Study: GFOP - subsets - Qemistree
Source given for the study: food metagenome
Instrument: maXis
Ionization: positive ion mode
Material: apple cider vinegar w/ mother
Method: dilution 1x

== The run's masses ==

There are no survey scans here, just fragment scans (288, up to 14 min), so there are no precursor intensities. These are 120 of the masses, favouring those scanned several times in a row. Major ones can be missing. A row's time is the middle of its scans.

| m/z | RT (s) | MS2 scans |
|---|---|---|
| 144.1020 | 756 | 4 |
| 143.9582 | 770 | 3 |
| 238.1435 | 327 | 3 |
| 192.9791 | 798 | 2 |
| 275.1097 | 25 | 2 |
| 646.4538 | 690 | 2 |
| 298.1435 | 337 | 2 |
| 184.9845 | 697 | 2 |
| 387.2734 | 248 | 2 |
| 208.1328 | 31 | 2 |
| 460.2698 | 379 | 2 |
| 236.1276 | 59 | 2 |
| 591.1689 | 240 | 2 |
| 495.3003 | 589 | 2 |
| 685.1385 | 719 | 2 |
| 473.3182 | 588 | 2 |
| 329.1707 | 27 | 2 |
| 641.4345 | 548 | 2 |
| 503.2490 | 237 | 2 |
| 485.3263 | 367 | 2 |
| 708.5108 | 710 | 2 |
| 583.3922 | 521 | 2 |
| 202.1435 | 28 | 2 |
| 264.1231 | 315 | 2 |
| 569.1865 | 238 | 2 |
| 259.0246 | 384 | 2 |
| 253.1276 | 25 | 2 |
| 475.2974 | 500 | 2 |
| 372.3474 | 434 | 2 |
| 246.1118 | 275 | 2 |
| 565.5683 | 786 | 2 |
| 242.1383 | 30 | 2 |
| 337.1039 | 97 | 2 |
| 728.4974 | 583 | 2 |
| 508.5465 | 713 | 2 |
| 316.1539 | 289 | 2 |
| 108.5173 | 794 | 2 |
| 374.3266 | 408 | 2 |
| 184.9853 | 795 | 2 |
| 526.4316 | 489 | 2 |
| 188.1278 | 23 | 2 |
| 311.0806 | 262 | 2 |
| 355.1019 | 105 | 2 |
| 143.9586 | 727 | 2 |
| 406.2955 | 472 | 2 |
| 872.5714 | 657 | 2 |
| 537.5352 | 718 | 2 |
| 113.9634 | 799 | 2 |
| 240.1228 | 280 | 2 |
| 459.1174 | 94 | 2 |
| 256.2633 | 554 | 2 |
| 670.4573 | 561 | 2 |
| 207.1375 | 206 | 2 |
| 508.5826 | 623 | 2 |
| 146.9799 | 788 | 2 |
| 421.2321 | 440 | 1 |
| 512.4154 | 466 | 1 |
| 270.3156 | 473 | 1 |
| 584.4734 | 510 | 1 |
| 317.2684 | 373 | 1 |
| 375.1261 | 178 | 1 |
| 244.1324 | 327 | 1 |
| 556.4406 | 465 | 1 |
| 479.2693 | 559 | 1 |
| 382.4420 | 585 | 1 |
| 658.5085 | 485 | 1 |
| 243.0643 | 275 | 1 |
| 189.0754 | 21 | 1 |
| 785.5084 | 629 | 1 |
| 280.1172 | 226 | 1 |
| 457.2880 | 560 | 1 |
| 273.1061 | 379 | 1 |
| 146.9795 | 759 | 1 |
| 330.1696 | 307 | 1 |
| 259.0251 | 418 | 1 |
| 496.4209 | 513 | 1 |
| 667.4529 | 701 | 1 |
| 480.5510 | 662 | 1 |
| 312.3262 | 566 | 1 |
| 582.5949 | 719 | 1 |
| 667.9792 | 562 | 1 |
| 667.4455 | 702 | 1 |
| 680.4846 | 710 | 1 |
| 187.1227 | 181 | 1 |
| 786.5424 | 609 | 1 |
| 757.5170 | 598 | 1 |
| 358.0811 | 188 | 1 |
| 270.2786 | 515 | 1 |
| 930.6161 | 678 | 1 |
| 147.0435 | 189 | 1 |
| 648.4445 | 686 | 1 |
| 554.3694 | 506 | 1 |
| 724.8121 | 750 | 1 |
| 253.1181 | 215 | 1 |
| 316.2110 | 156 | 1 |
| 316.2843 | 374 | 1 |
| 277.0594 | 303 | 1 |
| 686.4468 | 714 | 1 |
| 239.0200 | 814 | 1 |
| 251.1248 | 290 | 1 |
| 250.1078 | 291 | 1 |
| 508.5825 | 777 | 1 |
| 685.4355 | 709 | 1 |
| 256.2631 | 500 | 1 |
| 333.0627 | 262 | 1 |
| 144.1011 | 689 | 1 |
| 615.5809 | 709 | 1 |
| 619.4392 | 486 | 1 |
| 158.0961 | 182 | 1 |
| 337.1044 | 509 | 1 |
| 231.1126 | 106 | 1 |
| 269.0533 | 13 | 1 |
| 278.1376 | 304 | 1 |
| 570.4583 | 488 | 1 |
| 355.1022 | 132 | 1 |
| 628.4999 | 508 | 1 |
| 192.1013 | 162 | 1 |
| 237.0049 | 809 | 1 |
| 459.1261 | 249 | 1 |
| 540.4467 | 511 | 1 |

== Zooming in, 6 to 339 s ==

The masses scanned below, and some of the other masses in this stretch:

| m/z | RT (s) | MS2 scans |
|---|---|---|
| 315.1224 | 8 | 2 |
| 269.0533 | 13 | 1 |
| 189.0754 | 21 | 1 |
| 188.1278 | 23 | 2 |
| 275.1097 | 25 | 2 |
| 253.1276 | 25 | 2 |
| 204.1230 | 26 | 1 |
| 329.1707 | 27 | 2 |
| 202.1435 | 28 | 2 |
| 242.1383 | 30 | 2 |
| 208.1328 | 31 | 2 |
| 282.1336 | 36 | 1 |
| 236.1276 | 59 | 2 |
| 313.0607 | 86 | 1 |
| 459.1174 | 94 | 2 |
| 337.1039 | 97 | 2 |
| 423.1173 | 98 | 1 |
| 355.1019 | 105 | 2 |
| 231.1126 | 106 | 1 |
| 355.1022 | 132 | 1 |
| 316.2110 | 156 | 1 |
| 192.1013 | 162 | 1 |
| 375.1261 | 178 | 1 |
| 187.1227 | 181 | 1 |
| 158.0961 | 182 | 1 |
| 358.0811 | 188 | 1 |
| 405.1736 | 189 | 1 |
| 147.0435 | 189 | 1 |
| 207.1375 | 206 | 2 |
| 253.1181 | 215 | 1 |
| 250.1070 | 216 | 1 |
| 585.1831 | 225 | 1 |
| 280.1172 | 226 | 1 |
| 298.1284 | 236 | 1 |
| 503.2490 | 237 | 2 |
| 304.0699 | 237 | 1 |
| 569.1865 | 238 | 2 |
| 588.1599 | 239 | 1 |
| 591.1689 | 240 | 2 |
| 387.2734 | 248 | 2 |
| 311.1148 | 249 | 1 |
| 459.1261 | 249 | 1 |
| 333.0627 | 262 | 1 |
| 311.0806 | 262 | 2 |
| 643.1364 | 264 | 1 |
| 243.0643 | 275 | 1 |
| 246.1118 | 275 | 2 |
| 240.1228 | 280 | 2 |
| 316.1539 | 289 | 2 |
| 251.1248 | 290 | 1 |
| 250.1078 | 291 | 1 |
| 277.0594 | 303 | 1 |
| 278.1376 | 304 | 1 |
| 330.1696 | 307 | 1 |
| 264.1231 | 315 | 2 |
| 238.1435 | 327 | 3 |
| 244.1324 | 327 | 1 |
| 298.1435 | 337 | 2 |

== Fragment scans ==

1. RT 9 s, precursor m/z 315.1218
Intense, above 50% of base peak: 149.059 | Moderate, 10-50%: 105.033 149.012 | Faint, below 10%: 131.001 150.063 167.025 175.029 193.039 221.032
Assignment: [M+H]+ of C18H18O5: Diethylene glycol dibenzoate, O=C(OCCOCCOC(=O)c1ccccc1)c1ccccc1, or an isomer much like it. Confidence 0.94.
Peak formulas, by exact mass: 149.059 C9H9O2+; 105.033 C7H5O+
Candidates for C18H18O5 [M+H]+, with the chance of each: Diethylene glycol dibenzoate, O=C(OCCOCCOC(=O)c1ccccc1)c1ccccc1 0.41; other 0.59

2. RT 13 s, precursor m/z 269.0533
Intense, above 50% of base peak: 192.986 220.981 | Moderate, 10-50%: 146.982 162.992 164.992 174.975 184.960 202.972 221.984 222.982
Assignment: Likely metal adduct ion. This scan alone may not settle the call. Confidence 0.60.

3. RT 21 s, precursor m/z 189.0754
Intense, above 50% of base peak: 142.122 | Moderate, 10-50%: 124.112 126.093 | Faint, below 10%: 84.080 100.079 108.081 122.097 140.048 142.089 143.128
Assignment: Best ion formula, uncertain: C8H13O5+. The call may need more than this one scan. Some main peaks are unassigned, so the spectrum may be mixed.

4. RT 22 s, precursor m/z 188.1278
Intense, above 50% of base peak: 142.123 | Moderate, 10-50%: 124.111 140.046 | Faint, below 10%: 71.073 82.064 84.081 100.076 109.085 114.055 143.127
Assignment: C9H18NO3+; most likely C9H17NO3 as [M+H]+. No structure assigned. Confidence 0.93. Likely class: Carboxylic acids and derivatives.
Peak formulas, by exact mass: 142.123 C8H16NO+; 124.111 C8H14N+; 114.055 C5H8NO2+; 100.076 C5H10NO+; 84.081 C5H10N+
Candidates for C9H17NO3 [M+H]+, with the chance of each: CC(=O)C(C)NC(C(=O)O)C(C)C (in silico) 0.15; CCC(=O)CNC(C(=O)O)C(C)C (in silico) 0.05; other 0.80

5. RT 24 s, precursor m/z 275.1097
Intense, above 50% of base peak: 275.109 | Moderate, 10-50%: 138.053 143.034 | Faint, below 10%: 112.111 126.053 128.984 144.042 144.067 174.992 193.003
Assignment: No confident formula. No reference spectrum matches.

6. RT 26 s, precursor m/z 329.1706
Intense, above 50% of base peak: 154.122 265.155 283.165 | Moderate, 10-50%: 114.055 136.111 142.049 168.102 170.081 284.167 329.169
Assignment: C15H25N2O6+; most likely C15H24N2O6 as [M+H]+. No structure assigned. Confidence 0.92. Likely class: Carboxylic acids and derivatives.
Peak formulas, by exact mass: 329.169 C15H25N2O6+ (precursor); 283.165 C14H23N2O4+; 265.155 C14H21N2O3+; 170.081 C8H12NO3+; 168.102 C9H14NO2+; 154.122 C9H16NO+; 142.049 C6H8NO3+; 136.111 C9H14N+; 114.055 C5H8NO2+

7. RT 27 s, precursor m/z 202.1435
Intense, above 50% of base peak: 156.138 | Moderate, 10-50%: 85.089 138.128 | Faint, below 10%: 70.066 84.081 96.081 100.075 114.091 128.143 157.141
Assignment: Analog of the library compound (CC(C)CC(NCCCCCC(=O)O)C(=O)O); mass difference -44.0262, -C2H4O. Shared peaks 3, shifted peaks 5. Likely C10H19NO3, observed as [M+H]+. The formula is firmer than the structure.
Peak formulas, by exact mass: 156.138 C9H18NO+; 138.128 C9H16N+; 114.091 C6H12NO+; 96.081 C6H10N+

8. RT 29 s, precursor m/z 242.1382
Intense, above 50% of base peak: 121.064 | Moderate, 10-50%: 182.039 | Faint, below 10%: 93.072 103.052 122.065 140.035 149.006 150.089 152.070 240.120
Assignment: Tentative formulas, best first: C12H20NO4+, score 0.78. The first would be C12H19NO4 as [M+H]+. Under C12H20NO4+: assigned ions: 152.070 C8H10NO2+, 140.035 C6H6NO3+, 121.064 C8H9O+. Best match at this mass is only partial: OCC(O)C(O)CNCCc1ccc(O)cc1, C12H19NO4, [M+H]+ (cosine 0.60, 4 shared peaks).

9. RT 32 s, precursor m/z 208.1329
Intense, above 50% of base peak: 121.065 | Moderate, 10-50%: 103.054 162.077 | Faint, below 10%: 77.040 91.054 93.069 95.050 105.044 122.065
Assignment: The ion is C12H18NO2+. Confidence 1.00.
Peak formulas, by exact mass: 121.065 C8H9O+; 103.054 C8H7+; 95.050 C6H7O+; 93.069 C7H9+; 91.054 C7H7+

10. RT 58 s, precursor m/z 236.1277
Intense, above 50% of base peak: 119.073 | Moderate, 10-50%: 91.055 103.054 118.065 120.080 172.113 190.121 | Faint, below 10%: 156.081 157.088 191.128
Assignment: C13H18NO3+; most likely C13H17NO3 as [M+H]+. No structure assigned. Confidence 0.94.
Peak formulas, by exact mass: 190.121 C12H16NO+; 172.113 C12H14N+; 156.081 C11H10N+; 120.080 C8H10N+; 119.073 C8H9N+•; 118.065 C8H8N+; 103.054 C8H7+; 91.055 C7H7+
Candidates for C13H17NO3 [M+H]+, with the chance of each: CC(=O)C(C)NC(Cc1ccccc1)C(=O)O (in silico) 0.19; other 0.81

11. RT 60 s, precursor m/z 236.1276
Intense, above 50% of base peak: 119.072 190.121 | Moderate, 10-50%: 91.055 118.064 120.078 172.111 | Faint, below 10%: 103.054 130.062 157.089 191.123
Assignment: C13H18NO3+; most likely C13H17NO3 as [M+H]+. No structure assigned. Confidence 0.95.
Peak formulas, by exact mass: 172.111 C12H14N+; 119.072 C8H9N+•; 118.064 C8H8N+; 103.054 C8H7+; 91.055 C7H7+
Candidates for C13H17NO3 [M+H]+, with the chance of each: CC(=O)C(C)NC(Cc1ccccc1)C(=O)O (in silico) 0.19; other 0.81

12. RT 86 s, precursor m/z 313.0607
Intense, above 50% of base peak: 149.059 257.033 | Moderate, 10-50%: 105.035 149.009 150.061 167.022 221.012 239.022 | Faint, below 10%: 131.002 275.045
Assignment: Tentative formulas, best first: C11H13N4O5S+, score 0.67. The first would be C11H12N4O5S as [M+H]+. Under C11H13N4O5S+: assigned product ions: 275.045 C8H11N4O5S+, 257.033 C8H9N4O4S+, 239.022 C8H7N4O3S+, 221.012 C8H5N4O2S+, 149.059 C9H9O2+. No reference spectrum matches.

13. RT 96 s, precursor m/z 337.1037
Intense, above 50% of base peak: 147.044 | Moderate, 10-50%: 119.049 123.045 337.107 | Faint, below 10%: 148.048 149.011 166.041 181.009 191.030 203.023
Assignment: [M+Na]+ of C18H18O5; best candidate, uncertain: Diethylene glycol dibenzoate, O=C(OCCOCCOC(=O)c1ccccc1)c1ccccc1. This ion alone may not settle the call. Confidence 0.52.
Peak formulas, by exact mass: 337.107 C18H18NaO5+ (precursor); 191.030 C8H8NaO4+; 147.044 C9H7O2+; 123.045 C7H7O2+; 119.049 C8H7O+

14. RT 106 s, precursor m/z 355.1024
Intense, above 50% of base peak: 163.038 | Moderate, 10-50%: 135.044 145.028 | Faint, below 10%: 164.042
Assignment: C16H18O9, seen as [M+H]+. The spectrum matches Chlorogenic Acid, O=C(C=Cc1ccc(O)c(O)c1)OC1CC(O)(C(=O)O)CC(O)C1O (MSI level 2). The isomer Cryptochlorogenic acid (O=C(C=Cc1ccc(O)c(O)c1)OC1C(O)CC(O)(C(=O)O)CC1O) fits about as well.
Peak formulas, by exact mass: 163.038 C9H7O3+; 145.028 C9H5O2+; 135.044 C8H7O2+

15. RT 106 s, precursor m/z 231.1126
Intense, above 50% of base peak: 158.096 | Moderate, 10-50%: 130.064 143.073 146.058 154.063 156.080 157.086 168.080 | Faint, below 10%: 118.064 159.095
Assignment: The ion is C13H15N2O2+. This ion alone may not settle the call. Confidence 0.92.
Peak formulas, by exact mass: 168.080 C12H10N+; 158.096 C11H12N+; 156.080 C11H10N+; 143.073 C10H9N+•

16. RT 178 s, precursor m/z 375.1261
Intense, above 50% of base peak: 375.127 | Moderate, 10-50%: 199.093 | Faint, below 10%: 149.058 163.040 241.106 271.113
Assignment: Best ion formula, uncertain: C14H24NaO10+. Confidence 0.87.
Peak formulas, by exact mass: 375.127 C14H24NaO10+ (precursor); 199.093 C8H16NaO4+; 163.040 C9H7O3+; 149.058 C7H10NaO2+

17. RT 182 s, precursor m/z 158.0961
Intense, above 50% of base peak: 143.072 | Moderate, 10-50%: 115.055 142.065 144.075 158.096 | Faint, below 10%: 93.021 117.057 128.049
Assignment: The ion is C11H12N+. May be an in-source fragment. Confidence 1.00.
Peak formulas, by exact mass: 158.096 C11H12N+ (precursor); 143.072 C10H9N+•; 142.065 C10H8N+; 128.049 C9H6N+; 115.055 C9H7+

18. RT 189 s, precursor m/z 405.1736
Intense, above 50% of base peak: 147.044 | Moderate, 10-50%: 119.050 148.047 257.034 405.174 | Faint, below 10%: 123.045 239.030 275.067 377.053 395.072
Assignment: Best ion formula, uncertain: C16H30NaO10+. Confidence 0.58.
Peak formulas, by exact mass: 405.174 C16H30NaO10+ (precursor); 147.044 C9H7O2+; 123.045 C7H7O2+; 119.050 C8H7O+

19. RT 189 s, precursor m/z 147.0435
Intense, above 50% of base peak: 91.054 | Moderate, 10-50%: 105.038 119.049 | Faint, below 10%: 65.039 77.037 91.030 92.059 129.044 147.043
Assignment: The ion is C9H7O2+. Confidence 1.00.
Peak formulas, by exact mass: 147.043 C9H7O2+ (precursor); 119.049 C8H7O+; 91.054 C7H7+; 65.039 C5H5+

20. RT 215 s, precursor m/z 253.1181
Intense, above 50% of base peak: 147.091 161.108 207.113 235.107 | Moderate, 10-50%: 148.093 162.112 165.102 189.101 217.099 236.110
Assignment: C12H17N2O4+; most likely C12H16N2O4 as [M+H]+. No structure assigned. Confidence 0.99.
Peak formulas, by exact mass: 235.107 C12H15N2O3+; 207.113 C11H15N2O2+; 189.101 C11H13N2O+; 165.102 C9H13N2O+; 161.108 C10H13N2+; 147.091 C9H11N2+
Candidates for C12H16N2O4 [M+H]+, with the chance of each: 3-ethyl-2,5-pyrazinedipropanoic acid, CCc1nc(CCC(=O)O)cnc1CCC(=O)O 0.43; Cc1nc(CCC(=O)O)c(C)nc1CCC(=O)O 0.11; O=C(O)CCCc1cnc(CCCC(=O)O)cn1 (in silico) 0.03; other 0.43

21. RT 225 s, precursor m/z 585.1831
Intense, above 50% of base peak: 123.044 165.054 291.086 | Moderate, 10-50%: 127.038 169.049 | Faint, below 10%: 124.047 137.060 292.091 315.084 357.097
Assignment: Tentatively 3-hydroxyphloretin 2'-O-xylosylglucoside, O=C(CCc1ccc(O)c(O)c1)c1c(O)cc(O)cc1OC1OC(COC2OCC(O)C(O)C2O)C(O)C(O)C1O or a related isomer (C26H32O15, [M+H]+). Confidence 0.52. Likely class: Flavonoids.
Peak formulas, by exact mass: 357.097 C19H17O7+; 315.084 C17H15O6+; 291.086 C15H15O6+; 169.049 C8H9O4+; 165.054 C9H9O3+; 137.060 C8H9O2+; 127.038 C6H7O3+; 123.044 C7H7O2+

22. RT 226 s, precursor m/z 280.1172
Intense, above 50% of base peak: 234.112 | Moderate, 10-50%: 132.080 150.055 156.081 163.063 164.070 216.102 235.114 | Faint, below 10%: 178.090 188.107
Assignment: C14H18NO5+; most likely C14H17NO5 as [M+H]+. No structure assigned. Confidence 0.83.
Peak formulas, by exact mass: 234.112 C13H16NO3+; 216.102 C13H14NO2+; 188.107 C12H14NO+; 164.070 C9H10NO2+; 163.063 C9H9NO2+•; 156.081 C11H10N+; 150.055 C8H8NO2+

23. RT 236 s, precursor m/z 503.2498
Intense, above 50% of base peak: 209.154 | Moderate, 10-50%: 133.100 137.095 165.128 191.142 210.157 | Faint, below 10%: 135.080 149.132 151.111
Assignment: Tentatively CC1=C(C=CC(C)OC2OC(COC3OCC(O)C(O)C3O)C(O)C(O)C2O)C(C)(C)CC(=O)C1 or a related isomer (C24H38O11, [M+H]+). Confidence 0.51. Likely class: Fatty Acyls.
Peak formulas, by exact mass: 209.154 C13H21O2+; 191.142 C13H19O+; 165.128 C11H17O+; 151.111 C10H15O+; 149.132 C11H17+; 137.095 C9H13O+; 135.080 C9H11O+; 133.100 C10H13+
Candidates for C24H38O11 [M+H]+, with the chance of each: CC1=C(C=CC(C)OC2OC(COC3OCC(O)C(O)C3O)C(O)C(O)C2O)C(C)(C)CC(=O)C1 0.25; CC1=CC(=O)CC(C)(C)C1C=CC(C)OC1OC(COC2OC(CO)C(O)C2O)C(O)C(O)C1O 0.07; CC1=C(C=CC(C)OC2OC(CO)C(O)C(O)C2OC2OCC(O)(CO)C2O)C(C)(C)CC(=O)C1 0.05; 3-Oxo-alpha-ionol 9-[apiosyl-(1->6)-glucoside], CC1=CC(=O)CC(C)(C)C1C=CC(C)OC1OC(COC2OCC(O)(CO)C2O)C(O)C(O)C1O 0.03; other 0.60

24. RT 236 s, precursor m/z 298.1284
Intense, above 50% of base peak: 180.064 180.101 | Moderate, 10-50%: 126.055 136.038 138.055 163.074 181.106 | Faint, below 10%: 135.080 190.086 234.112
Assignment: C14H20NO6+; most likely C14H19NO6 as [M+H]+. No structure assigned. Confidence 0.79.
Peak formulas, by exact mass: 234.112 C13H16NO3+; 190.086 C11H12NO2+; 180.101 C10H14NO2+; 138.055 C7H8NO2+; 136.038 C7H6NO2+; 135.080 C9H11O+; 126.055 C6H8NO2+

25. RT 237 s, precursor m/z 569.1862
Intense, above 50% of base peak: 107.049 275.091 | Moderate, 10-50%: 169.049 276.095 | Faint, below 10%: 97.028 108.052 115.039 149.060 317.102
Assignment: C26H33O14+; most likely C26H32O14 as [M+H]+. No structure assigned. Confidence 1.00.
Peak formulas, by exact mass: 317.102 C17H17O6+; 275.091 C15H15O5+; 169.049 C8H9O4+; 149.060 C9H9O2+; 115.039 C5H7O3+; 107.049 C7H7O+; 97.028 C5H5O2+

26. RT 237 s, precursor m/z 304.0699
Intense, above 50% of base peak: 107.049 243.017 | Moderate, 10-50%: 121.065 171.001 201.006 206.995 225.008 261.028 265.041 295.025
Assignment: Likely calcium adduct ion: CaC10H18NO7+. Confidence 0.62.

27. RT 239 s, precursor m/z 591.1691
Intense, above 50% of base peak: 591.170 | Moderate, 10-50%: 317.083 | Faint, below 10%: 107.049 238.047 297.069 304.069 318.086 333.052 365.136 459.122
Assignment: Comes out with scan 25, and together they fit one molecule, C26H32O14, as [M+H]+ there and [M+Na]+ here. The ion is then C26H32NaO14+.
Peak formulas, by exact mass: 591.170 C26H32NaO14+ (precursor); 365.136 C20H22NaO5+; 304.069 C17H13NaO4+•; 238.047 C11H10O6+•; 107.049 C7H7O+
Candidates for C26H32O14 [M+Na]+, with the chance of each: O=C(CCc1ccc(O)cc1)c1c(O)cc(O)cc1OC1OC(COC2OCC(O)C(O)C2O)C(O)C(O)C1O 0.08; Phloretin xylosyl-galactoside, O=C(CCc1ccc(O)cc1)c1c(O)cc(O)cc1OC1OC(CO)C(O)C(O)C1OC1OC(CO)C(O)C1O 0.04; other 0.88

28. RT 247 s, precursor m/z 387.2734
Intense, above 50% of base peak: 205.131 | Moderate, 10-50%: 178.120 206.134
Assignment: The ion is C20H36N4NaO2+. Confidence 0.98.
Peak formulas, by exact mass: 205.131 C10H18N2NaO+; 178.120 C9H17NNaO+

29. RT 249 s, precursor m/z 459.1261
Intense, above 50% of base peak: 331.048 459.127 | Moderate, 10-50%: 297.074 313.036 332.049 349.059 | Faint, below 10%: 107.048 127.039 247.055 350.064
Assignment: The ion is C21H24NaO10+. Some main peaks are unassigned, so the spectrum may be mixed.

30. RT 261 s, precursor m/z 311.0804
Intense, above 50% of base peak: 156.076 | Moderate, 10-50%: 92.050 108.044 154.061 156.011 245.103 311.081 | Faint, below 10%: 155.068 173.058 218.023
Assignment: [M+H]+ of C12H14N4O4S, probably Sulfadimethoxine, COc1cc(NS(=O)(=O)c2ccc(N)cc2)nc(OC)n1. Confidence 0.79.
Peak formulas, by exact mass: 311.081 C12H15N4O4S+ (precursor); 245.103 C12H13N4O2+; 218.023 C6H8N3O4S+; 156.076 C6H10N3O2+; 156.011 C6H6NO2S+; 154.061 C6H8N3O2+; 108.044 C6H6NO+; 92.050 C6H6N+
Candidates for C12H14N4O4S [M+H]+, with the chance of each: Sulfadimethoxine, COc1cc(NS(=O)(=O)c2ccc(N)cc2)nc(OC)n1 0.79; sulphamoprine, COc1cc(OC)nc(NS(=O)(=O)c2ccc(N)cc2)n1 0.09; Sulfadoxine, COc1ncnc(NS(=O)(=O)c2ccc(N)cc2)c1OC 0.05; other 0.07

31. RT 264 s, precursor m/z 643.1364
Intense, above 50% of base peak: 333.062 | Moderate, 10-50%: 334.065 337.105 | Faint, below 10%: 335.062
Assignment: Elutes with scan 30, and together they fit one molecule, C12H14N4O4S, as [M+H]+ there and [2M+Na]+ here. That would make the ion C24H28N8NaO8S2+.

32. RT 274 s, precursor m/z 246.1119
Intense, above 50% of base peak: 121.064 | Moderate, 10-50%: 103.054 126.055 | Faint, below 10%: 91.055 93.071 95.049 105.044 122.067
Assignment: The ion is C14H16NO3+. Confidence 1.00.
Peak formulas, by exact mass: 126.055 C6H8NO2+; 121.064 C8H9O+; 103.054 C8H7+; 95.049 C6H7O+; 93.071 C7H9+; 91.055 C7H7+

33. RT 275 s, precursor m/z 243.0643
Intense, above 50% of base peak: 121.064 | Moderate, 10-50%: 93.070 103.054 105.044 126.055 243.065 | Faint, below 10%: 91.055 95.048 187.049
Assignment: Low-mass fragments fit 103.054 C8H7+, 93.070 C7H9+, 91.055 C7H7+. Tentative formulas, best first: C9H12ClN4O2+, score 0.27. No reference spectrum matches.

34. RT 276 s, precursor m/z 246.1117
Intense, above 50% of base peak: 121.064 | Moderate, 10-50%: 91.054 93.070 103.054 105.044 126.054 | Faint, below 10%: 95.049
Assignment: The ion is C14H16NO3+. Confidence 1.00.
Peak formulas, by exact mass: 126.054 C6H8NO2+; 121.064 C8H9O+; 103.054 C8H7+; 95.049 C6H7O+; 93.070 C7H9+; 91.054 C7H7+

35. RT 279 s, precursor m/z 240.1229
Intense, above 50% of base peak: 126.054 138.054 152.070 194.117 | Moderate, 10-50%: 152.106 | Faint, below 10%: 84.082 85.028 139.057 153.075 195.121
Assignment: C12H18NO4+; most likely C12H17NO4 as [M+H]+. No structure assigned. Confidence 0.93.
Peak formulas, by exact mass: 194.117 C11H16NO2+; 152.106 C9H14NO+; 152.070 C8H10NO2+; 138.054 C7H8NO2+; 126.054 C6H8NO2+; 85.028 C4H5O2+
Candidates for C12H17NO4 [M+H]+, with the chance of each: Cc1c(O)c(=O)ccn1C(CC(C)C)C(=O)O 0.14; Cc1cc(O)cc(=O)n1C(CC(C)C)C(=O)O 0.10; CCC(C)C(C(=O)O)n1ccc(=O)c(O)c1C 0.04; other 0.72

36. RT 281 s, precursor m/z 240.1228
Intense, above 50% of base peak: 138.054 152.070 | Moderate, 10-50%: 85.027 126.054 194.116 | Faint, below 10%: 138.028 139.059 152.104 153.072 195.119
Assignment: C12H18NO4+; most likely C12H17NO4 as [M+H]+. No structure assigned. Confidence 0.91.
Peak formulas, by exact mass: 194.116 C11H16NO2+; 152.070 C8H10NO2+; 138.054 C7H8NO2+; 85.027 C4H5O2+
Candidates for C12H17NO4 [M+H]+, with the chance of each: Cc1c(O)c(=O)ccn1C(CC(C)C)C(=O)O 0.14; Cc1cc(O)cc(=O)n1C(CC(C)C)C(=O)O 0.10; CCC(C)C(C(=O)O)n1ccc(=O)c(O)c1C 0.04; other 0.72

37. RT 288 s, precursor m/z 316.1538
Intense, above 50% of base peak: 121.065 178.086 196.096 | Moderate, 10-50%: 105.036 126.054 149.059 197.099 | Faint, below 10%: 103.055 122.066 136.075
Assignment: C18H22NO4+; most likely C18H21NO4 as [M+H]+. No structure assigned. Confidence 0.70.
Peak formulas, by exact mass: 196.096 C10H14NO3+; 178.086 C10H12NO2+; 149.059 C9H9O2+; 136.075 C8H10NO+; 126.054 C6H8NO2+; 121.065 C8H9O+; 103.055 C8H7+

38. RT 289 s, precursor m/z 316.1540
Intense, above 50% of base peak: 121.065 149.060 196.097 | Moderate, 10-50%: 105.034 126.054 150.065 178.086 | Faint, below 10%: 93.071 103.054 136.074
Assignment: C18H22NO4+; most likely C18H21NO4 as [M+H]+. No structure assigned. Confidence 0.71.
Peak formulas, by exact mass: 196.097 C10H14NO3+; 178.086 C10H12NO2+; 149.060 C9H9O2+; 126.054 C6H8NO2+; 121.065 C8H9O+; 105.034 C7H5O+; 103.054 C8H7+

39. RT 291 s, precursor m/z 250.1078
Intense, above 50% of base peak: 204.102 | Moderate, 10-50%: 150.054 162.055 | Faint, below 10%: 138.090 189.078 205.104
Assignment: C13H16NO4+; most likely C13H15NO4 as [M+H]+. No structure assigned. Confidence 0.88.
Peak formulas, by exact mass: 204.102 C12H14NO2+; 162.055 C9H8NO2+; 138.090 C8H12NO+
Candidates for C13H15NO4 [M+H]+, with the chance of each: CC(C)C(C(=O)O)N1Cc2c(O)cccc2C1=O (in silico) 0.07; 2-(5-hydroxy-3-oxo-1H-isoindol-2-yl)-3-methylbutanoic acid, CC(C)C(C(=O)O)N1Cc2ccc(O)cc2C1=O 0.06; CC(C)C(C(=O)O)N1Cc2cc(O)ccc2C1=O (in silico) 0.03; other 0.84

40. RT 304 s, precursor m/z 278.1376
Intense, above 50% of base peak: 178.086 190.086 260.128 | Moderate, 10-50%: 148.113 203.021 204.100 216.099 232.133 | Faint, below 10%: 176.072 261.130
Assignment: C15H20NO4+; most likely C15H19NO4 as [M+H]+. No structure assigned. Confidence 0.90.
Peak formulas, by exact mass: 260.128 C15H18NO3+; 232.133 C14H18NO2+; 190.086 C11H12NO2+; 178.086 C10H12NO2+

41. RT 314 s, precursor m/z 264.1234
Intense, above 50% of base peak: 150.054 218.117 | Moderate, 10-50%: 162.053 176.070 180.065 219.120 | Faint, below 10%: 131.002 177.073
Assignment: C14H18NO4+; most likely C14H17NO4 as [M+H]+. No structure assigned. Confidence 0.96.
Peak formulas, by exact mass: 218.117 C13H16NO2+; 180.065 C9H10NO3+; 176.070 C10H10NO2+; 150.054 C8H8NO2+

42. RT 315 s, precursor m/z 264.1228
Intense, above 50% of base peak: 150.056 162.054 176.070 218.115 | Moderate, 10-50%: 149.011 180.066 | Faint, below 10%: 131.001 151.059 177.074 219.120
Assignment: C14H18NO4+; most likely C14H17NO4 as [M+H]+. No structure assigned. Confidence 0.95.
Peak formulas, by exact mass: 180.066 C9H10NO3+; 176.070 C10H10NO2+; 162.054 C9H8NO2+; 150.056 C8H8NO2+

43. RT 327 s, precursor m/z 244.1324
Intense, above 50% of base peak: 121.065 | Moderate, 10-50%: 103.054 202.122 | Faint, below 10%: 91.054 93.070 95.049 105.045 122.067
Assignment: The ion is C15H18NO2+. Confidence 0.97.
Peak formulas, by exact mass: 202.122 C13H16NO+; 121.065 C8H9O+; 103.054 C8H7+; 95.049 C6H7O+; 93.070 C7H9+; 91.054 C7H7+

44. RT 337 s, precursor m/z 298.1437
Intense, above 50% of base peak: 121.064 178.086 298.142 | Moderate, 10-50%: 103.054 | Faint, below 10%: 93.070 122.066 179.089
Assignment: The ion is C18H20NO3+. Confidence 0.99.
Peak formulas, by exact mass: 298.142 C18H20NO3+ (precursor); 178.086 C10H12NO2+; 121.064 C8H9O+; 103.054 C8H7+; 93.070 C7H9+

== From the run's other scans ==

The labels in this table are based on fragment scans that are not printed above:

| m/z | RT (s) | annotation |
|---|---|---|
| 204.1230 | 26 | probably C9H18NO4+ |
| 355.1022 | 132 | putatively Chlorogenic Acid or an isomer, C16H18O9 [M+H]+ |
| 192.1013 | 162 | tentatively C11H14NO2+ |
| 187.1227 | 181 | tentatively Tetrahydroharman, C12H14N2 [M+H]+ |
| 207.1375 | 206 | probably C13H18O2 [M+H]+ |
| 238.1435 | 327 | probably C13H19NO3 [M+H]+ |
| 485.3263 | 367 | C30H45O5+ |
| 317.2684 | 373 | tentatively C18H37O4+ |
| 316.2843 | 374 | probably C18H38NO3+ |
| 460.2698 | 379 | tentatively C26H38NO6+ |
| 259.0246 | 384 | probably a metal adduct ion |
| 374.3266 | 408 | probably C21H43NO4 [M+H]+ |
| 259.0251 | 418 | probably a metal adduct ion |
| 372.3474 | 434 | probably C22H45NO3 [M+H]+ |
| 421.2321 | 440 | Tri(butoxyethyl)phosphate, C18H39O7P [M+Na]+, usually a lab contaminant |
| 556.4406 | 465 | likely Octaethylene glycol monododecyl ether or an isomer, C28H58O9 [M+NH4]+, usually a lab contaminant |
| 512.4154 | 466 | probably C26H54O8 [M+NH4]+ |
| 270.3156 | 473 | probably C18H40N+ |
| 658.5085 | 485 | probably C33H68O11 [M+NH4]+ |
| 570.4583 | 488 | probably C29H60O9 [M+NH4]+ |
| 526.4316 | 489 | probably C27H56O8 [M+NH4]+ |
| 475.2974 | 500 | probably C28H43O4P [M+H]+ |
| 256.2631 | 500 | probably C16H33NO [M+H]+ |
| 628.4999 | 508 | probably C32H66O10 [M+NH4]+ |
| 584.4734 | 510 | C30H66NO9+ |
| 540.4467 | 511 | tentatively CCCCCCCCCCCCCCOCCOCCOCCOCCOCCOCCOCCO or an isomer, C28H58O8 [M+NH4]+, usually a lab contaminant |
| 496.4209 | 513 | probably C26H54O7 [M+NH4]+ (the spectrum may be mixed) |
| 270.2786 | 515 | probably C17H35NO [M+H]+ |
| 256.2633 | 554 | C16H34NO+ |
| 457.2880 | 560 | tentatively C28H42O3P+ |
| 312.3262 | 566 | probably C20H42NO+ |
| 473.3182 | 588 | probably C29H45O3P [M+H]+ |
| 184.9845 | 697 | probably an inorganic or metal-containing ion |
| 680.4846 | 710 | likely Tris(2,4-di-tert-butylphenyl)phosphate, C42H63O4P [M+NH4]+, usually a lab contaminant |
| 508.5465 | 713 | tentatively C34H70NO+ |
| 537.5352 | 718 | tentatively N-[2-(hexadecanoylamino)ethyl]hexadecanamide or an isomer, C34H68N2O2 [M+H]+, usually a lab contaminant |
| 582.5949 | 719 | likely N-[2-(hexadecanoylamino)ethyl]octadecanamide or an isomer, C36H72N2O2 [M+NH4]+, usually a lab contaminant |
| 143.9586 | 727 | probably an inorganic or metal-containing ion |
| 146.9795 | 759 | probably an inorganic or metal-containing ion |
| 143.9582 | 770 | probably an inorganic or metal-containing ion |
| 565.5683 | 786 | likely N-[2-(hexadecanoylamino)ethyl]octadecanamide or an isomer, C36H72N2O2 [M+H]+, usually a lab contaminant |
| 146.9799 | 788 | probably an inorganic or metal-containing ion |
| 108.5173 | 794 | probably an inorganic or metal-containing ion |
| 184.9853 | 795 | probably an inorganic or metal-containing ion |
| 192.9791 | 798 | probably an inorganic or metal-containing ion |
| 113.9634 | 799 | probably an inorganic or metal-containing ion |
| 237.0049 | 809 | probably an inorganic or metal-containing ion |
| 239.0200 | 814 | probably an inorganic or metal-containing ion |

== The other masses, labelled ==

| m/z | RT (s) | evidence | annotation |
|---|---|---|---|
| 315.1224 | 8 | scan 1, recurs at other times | Diethylene glycol dibenzoate or an isomer, C18H18O5 [M+H]+, usually a lab contaminant (perhaps background, or a peak's tail) |
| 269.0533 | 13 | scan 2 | probably a metal adduct ion |
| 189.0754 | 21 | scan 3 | tentatively C8H13O5+ (the spectrum may be mixed) |
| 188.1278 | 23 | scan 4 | probably C9H17NO3 [M+H]+ |
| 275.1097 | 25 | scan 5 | no label |
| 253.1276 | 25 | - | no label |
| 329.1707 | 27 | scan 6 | probably C15H24N2O6 [M+H]+ |
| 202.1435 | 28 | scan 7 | probably C10H19NO3 [M+H]+ |
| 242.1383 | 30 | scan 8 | no label |
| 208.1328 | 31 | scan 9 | C12H18NO2+ |
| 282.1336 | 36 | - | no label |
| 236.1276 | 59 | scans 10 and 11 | probably C13H17NO3 [M+H]+ |
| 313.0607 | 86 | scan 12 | no label |
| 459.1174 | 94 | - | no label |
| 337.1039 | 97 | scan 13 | tentatively Diethylene glycol dibenzoate, C18H18O5 [M+Na]+, usually a lab contaminant |
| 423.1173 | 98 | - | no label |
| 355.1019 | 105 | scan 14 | putatively Chlorogenic Acid or an isomer, C16H18O9 [M+H]+ |
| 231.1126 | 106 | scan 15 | probably C13H15N2O2+ |
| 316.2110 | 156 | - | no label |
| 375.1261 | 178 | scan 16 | tentatively C14H24NaO10+ |
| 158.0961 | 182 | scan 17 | C11H12N+ |
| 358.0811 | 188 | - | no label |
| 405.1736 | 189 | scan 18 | tentatively C16H30NaO10+ |
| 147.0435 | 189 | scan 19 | C9H7O2+ |
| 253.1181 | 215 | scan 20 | probably C12H16N2O4 [M+H]+ |
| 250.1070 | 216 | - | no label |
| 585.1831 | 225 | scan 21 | tentatively 3-hydroxyphloretin 2'-O-xylosylglucoside or an isomer, C26H32O15 [M+H]+ |
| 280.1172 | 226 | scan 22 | probably C14H17NO5 [M+H]+ |
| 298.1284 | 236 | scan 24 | probably C14H19NO6 [M+H]+ |
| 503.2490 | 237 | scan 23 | tentatively CC1=C(C=CC(C)OC2OC(COC3OCC(O)C(O)C3O)C(O)C(O)C2O)C(C)(C)CC(=O)C1 or an isomer, C24H38O11 [M+H]+ |
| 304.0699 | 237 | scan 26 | probably a calcium adduct ion |
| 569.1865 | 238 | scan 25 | probably C26H32O14 [M+H]+ |
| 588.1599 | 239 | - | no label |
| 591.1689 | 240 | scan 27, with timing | probably [M+Na]+ of the molecule that gives 569.1865 (C26H32O14) |
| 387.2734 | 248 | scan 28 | C20H36N4NaO2+ |
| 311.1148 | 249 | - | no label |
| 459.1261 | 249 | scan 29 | probably C21H24NaO10+ (the spectrum may be mixed) |
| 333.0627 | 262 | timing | probably [M+Na]+ of the molecule that gives 311.0806 (likely Sulfadimethoxine), often an added standard |
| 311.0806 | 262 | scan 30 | likely Sulfadimethoxine, C12H14N4O4S [M+H]+, often an added standard |
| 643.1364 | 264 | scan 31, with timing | probably [2M+Na]+ of the molecule that gives 311.0806 (likely Sulfadimethoxine), often an added standard |
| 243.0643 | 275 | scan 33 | no label |
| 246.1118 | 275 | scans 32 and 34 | C14H16NO3+ |
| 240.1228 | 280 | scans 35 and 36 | probably C12H17NO4 [M+H]+ |
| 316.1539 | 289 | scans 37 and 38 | probably C18H21NO4 [M+H]+ |
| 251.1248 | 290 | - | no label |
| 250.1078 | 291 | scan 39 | probably C13H15NO4 [M+H]+ |
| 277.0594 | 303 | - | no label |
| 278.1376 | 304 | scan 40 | probably C15H19NO4 [M+H]+ |
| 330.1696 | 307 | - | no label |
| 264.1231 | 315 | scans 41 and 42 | probably C14H17NO4 [M+H]+ |
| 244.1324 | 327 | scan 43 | C15H18NO2+ |
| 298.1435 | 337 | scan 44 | C18H20NO3+ |
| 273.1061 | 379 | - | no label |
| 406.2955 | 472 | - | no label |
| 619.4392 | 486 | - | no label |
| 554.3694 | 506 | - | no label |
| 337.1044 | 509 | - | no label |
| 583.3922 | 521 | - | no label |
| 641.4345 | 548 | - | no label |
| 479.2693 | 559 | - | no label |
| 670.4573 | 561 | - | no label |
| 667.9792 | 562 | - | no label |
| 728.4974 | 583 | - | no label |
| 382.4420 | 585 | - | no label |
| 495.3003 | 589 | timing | probably [M+Na]+ of the molecule that gives 473.3182 (C29H45O3P) |
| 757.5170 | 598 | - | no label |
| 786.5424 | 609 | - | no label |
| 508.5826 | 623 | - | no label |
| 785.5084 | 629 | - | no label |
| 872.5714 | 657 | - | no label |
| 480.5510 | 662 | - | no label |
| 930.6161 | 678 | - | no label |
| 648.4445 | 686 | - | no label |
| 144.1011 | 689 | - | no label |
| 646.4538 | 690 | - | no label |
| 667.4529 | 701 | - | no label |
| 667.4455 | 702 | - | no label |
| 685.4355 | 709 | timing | probably [M+Na]+ of the molecule that gives 680.4846 (likely Tris(2,4-di-tert-butylphenyl)phosphate), usually a lab contaminant |
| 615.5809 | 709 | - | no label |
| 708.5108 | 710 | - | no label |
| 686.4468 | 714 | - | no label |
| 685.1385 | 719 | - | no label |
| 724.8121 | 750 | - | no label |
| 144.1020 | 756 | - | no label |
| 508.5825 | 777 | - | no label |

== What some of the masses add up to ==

- At 238 s, 2 masses probably come from one molecule, C26H32O14: 569.1865 [M+H]+ and 591.1689 [M+Na]+.
- At 262 s, 3 masses probably come from one molecule, likely Sulfadimethoxine (C12H14N4O4S), often an added standard: 311.0806 [M+H]+, 333.0627 [M+Na]+ and 643.1364 [2M+Na]+.
- At 588 s, 2 masses probably come from one molecule, C29H45O3P: 473.3182 [M+H]+ and 495.3003 [M+Na]+.
- At 710 s, 2 masses probably come from one molecule, likely Tris(2,4-di-tert-butylphenyl)phosphate (C42H63O4P), usually a lab contaminant: 680.4846 [M+NH4]+ and 685.4355 [M+Na]+.